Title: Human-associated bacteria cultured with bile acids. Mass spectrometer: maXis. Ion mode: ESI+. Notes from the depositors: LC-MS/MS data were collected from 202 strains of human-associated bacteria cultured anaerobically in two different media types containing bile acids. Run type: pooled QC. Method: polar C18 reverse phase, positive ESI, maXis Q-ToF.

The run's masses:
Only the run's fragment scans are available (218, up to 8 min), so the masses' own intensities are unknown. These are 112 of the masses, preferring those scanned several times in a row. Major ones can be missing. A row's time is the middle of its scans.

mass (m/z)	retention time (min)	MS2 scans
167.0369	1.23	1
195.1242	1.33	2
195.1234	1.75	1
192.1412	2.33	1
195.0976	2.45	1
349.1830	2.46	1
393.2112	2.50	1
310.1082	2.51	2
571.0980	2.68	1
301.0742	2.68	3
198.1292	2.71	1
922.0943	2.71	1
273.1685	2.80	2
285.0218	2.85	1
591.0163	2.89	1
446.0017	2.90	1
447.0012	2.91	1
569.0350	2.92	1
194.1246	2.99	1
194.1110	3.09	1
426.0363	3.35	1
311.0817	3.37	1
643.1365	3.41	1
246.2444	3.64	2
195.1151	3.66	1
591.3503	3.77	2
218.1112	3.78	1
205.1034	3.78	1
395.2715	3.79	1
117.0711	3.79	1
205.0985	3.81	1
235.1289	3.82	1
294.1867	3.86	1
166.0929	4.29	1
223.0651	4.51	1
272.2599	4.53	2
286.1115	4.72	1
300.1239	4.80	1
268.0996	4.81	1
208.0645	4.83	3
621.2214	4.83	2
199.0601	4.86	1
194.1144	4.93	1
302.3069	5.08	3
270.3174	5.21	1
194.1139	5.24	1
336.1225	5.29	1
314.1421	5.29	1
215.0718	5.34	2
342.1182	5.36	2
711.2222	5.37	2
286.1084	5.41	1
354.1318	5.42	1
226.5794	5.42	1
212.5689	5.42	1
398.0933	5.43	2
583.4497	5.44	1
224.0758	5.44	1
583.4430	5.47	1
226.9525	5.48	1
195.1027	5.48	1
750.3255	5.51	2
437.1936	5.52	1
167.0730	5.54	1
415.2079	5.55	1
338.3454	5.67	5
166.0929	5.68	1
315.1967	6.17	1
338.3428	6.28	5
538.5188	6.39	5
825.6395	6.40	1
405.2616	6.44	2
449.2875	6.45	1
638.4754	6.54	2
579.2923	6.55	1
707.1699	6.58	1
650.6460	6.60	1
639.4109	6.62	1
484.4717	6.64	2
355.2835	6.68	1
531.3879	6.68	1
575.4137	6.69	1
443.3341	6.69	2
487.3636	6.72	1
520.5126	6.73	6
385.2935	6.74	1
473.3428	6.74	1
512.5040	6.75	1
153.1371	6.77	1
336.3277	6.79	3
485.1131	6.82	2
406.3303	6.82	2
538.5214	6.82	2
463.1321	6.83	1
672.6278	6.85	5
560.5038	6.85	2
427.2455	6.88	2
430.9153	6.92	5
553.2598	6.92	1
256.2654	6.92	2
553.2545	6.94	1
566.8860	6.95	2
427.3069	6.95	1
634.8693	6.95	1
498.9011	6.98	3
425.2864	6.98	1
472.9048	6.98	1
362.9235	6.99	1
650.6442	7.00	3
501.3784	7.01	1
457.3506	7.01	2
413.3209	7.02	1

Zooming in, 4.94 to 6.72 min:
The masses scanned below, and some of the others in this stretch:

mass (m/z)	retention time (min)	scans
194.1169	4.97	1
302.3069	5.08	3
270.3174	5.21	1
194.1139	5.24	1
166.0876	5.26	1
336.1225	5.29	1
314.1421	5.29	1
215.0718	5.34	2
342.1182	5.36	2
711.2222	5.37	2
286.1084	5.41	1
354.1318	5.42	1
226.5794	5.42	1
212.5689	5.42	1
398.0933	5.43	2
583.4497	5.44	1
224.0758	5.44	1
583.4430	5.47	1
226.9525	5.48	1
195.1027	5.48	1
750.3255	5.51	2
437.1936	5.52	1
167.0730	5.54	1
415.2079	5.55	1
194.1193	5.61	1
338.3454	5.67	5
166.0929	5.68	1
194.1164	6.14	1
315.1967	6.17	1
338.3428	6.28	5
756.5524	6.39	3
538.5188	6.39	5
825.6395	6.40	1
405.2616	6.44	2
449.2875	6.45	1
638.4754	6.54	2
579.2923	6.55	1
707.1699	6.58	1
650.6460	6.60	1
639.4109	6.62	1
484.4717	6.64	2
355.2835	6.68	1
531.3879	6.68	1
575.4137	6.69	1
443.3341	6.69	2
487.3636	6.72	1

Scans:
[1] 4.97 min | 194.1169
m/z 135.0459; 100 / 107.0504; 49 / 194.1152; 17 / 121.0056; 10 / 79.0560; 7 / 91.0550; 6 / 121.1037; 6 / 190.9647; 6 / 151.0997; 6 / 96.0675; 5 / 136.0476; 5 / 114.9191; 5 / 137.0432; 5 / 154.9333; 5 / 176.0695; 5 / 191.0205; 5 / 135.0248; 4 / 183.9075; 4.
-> Ion formula C11H16NO2+; adduct and structure open. A better scan would help confirm this. Some main peaks are unassigned, so the spectrum may be mixed.

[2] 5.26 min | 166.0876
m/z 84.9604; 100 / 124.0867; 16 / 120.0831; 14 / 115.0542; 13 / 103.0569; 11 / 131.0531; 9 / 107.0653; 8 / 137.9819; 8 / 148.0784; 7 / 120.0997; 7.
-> Precursor loses CH2O2 to 120.0831. No confident formula. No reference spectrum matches.

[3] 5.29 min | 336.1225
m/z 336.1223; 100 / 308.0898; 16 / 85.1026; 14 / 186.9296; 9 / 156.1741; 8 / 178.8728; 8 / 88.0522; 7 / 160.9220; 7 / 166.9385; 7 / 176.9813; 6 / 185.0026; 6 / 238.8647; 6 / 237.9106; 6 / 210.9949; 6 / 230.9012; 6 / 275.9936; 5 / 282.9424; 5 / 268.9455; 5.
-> Tentative composition C18H19NNaO4+. A better scan would help confirm this.

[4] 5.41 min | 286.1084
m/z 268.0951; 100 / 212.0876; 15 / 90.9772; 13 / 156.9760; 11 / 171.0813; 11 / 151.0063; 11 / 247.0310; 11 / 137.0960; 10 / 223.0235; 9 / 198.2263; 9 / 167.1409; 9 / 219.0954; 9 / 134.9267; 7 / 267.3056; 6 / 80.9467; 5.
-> Tentative composition C16H16NO4+. A better scan would help confirm this.

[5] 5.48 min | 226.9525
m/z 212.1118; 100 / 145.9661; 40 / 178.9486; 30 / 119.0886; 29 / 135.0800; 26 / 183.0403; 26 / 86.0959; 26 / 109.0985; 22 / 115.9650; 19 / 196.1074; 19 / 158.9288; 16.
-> Precursor loses CH4S to 178.9486. No confident formula. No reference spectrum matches.

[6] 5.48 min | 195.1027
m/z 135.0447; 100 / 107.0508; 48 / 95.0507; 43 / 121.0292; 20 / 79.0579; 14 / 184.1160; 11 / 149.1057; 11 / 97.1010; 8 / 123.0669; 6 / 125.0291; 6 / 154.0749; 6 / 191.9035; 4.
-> Tentative composition C11H15O3+. A better scan would help confirm this. Some main peaks are unassigned, so the spectrum may be mixed.

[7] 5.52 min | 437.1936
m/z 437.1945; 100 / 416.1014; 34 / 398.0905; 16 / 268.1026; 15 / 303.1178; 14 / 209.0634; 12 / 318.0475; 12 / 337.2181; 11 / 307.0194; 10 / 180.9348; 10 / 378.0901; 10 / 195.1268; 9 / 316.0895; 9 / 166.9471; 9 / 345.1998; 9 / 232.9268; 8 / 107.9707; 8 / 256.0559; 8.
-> Tentative composition C24H30NaO6+. A better scan would help confirm this.

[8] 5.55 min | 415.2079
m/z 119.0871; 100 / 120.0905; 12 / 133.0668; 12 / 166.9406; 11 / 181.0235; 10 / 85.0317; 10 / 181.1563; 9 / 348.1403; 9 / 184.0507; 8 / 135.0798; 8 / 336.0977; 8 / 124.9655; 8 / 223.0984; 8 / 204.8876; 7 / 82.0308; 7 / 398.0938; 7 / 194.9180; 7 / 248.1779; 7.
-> Ion formula C22H32NaO6+; adduct and structure open. A better scan would help confirm this. Some main peaks are unassigned, so the spectrum may be mixed.

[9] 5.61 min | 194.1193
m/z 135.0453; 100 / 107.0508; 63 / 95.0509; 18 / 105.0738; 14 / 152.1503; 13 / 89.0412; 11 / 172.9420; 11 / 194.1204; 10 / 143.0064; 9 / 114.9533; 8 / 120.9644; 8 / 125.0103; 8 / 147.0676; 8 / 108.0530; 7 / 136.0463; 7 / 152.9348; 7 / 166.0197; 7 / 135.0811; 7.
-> Precursor loses C3H9N to 135.0453. Fragments with one fitting formula: 135.0811 C9H11O+. No confident formula. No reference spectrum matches.

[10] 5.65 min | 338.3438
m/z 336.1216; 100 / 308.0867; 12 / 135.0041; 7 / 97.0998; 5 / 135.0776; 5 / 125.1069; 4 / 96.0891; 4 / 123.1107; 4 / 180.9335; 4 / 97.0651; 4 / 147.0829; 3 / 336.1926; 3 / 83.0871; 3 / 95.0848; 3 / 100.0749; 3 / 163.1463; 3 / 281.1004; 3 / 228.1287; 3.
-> Tentative composition C22H44NO+. A better scan would help confirm this. Some main peaks are unassigned, so the spectrum may be mixed.

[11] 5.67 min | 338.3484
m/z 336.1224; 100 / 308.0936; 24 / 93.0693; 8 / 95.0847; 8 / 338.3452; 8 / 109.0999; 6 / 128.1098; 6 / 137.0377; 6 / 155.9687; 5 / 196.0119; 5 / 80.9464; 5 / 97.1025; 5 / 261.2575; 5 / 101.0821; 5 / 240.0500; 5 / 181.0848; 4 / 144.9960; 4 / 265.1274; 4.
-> Fragments with one fitting formula: 95.0847 C7H11+, 93.0693 C7H9+. No confident formula. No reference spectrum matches.

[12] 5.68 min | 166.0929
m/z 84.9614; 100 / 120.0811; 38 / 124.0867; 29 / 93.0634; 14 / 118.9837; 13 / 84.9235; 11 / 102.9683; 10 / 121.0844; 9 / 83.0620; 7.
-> No confident formula. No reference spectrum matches.

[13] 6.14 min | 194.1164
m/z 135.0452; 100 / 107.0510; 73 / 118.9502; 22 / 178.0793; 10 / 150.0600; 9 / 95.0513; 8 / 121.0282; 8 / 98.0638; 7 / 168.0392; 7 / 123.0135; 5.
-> Ion formula C11H16NO2+; adduct and structure open. A better scan would help confirm this.

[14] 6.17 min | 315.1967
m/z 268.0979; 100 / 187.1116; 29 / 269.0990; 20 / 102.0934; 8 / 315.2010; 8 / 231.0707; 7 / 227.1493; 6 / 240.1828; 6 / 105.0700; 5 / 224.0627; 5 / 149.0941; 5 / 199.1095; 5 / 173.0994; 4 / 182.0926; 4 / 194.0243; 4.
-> Ion formula C20H27O3+; adduct and structure open. A better scan would help confirm this. Some main peaks are unassigned, so the spectrum may be mixed.

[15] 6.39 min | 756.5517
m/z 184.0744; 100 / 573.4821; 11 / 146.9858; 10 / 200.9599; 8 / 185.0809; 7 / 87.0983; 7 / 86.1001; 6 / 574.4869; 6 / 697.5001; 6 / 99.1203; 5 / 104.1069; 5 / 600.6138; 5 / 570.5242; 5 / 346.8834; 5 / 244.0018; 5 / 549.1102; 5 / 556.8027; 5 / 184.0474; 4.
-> Ion formula C42H79NO8P+; adduct and structure open.

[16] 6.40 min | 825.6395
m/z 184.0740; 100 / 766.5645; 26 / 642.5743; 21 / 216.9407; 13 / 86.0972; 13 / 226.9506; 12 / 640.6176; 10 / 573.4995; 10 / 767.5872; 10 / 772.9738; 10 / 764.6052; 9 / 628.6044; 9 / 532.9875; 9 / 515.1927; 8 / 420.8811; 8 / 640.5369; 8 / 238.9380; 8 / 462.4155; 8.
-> Precursor loses C3H9N to 766.5645. Fragments with one fitting formula: 86.0972 C5H12N+. No confident formula. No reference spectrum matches.

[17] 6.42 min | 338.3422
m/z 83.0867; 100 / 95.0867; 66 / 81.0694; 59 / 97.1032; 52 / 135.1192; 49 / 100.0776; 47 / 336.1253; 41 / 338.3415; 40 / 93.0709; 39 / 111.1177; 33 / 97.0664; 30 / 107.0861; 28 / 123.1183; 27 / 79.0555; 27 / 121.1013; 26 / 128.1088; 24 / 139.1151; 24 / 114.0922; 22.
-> Ion formula C22H44NO+; adduct and structure open. A better scan would help confirm this.

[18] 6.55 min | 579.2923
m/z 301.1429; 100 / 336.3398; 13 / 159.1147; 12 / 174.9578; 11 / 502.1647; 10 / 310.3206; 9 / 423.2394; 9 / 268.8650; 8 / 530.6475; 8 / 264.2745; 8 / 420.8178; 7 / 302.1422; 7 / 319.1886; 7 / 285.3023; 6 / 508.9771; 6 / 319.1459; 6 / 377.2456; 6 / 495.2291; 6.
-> Tentative composition C32H44NaO8+.
Assigned peaks:
423.2394 C23H35O7+ loss of C9H9NaO
301.1429 C18H21O4+

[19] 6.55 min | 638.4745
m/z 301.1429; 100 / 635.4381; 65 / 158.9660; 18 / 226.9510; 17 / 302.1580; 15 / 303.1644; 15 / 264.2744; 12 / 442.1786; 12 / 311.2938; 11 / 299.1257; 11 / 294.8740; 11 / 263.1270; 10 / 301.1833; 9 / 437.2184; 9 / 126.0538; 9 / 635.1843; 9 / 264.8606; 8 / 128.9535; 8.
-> Tentative composition C33H69NO8P+.

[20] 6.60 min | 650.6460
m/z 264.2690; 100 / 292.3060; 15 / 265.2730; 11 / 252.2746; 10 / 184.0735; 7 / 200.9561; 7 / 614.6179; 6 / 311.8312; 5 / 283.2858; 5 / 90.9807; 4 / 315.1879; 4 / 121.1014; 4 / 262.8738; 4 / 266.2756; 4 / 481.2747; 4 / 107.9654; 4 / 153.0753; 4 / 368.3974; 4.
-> Likely formula C42H83NO3 ([M+H]+, ion C42H84NO3+). Likely class: Sphingolipids.
Assigned peaks:
264.2690 C18H34N+
121.1014 C9H13+

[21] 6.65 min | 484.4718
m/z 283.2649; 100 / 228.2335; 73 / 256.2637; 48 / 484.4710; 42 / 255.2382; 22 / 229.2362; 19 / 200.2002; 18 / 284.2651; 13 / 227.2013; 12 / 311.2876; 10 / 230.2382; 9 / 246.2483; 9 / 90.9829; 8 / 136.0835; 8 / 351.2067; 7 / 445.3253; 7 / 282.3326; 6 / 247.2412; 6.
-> Ion formula C30H62NO3+; adduct and structure open. A better scan would help confirm this.

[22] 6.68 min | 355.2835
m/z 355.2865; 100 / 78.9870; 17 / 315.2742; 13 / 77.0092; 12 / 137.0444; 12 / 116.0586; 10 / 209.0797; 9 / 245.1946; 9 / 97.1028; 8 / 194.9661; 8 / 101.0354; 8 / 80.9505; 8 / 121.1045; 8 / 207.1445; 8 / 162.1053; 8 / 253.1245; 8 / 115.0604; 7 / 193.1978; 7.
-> Tentative composition C21H39O4+. A better scan would help confirm this.

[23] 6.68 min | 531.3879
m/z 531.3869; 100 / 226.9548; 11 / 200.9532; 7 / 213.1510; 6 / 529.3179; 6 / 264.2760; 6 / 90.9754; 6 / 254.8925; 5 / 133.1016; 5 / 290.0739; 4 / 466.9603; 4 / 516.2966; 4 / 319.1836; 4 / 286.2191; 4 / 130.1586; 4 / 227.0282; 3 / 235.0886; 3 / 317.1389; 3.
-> Fragments with one fitting formula: 133.1016 C10H13+, 130.1586 C8H20N+. No confident formula. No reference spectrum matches.

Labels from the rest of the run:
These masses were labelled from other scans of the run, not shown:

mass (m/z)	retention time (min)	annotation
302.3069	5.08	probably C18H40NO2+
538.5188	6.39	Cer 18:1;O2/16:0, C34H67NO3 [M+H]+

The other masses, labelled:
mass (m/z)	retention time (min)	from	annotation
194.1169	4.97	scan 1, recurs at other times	probably C11H16NO2+ (the spectrum may be mixed) (perhaps background, or a peak's tail)
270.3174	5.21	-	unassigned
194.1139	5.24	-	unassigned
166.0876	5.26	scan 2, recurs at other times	unassigned (perhaps background, or a peak's tail)
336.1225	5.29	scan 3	tentatively C18H19NNaO4+
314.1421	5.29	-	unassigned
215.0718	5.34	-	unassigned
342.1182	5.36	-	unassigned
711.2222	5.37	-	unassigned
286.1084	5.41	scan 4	tentatively C16H16NO4+
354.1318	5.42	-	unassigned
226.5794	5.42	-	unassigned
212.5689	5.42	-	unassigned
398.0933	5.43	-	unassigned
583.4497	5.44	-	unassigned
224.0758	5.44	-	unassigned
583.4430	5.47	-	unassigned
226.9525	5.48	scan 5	unassigned
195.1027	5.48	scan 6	tentatively C11H15O3+ (the spectrum may be mixed)
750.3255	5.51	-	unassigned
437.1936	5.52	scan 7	tentatively C24H30NaO6+
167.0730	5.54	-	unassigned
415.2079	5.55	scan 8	probably C22H32NaO6+ (the spectrum may be mixed)
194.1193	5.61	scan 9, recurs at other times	unassigned (perhaps background, or a peak's tail)
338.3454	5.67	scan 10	tentatively C22H44NO+ (the spectrum may be mixed)
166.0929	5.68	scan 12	unassigned
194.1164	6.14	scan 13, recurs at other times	probably C11H16NO2+ (perhaps background, or a peak's tail)
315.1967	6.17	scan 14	probably C20H27O3+ (the spectrum may be mixed)
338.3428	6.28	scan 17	probably C22H44NO+
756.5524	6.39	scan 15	probably C42H79NO8P+
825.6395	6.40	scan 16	unassigned
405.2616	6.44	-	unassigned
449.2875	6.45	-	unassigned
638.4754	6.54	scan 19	tentatively C33H69NO8P+
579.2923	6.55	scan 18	tentatively C32H44NaO8+
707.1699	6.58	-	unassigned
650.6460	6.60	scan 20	probably C42H83NO3 [M+H]+
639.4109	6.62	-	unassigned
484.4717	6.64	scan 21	probably C30H62NO3+
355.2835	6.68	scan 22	tentatively C21H39O4+
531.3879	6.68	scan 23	unassigned
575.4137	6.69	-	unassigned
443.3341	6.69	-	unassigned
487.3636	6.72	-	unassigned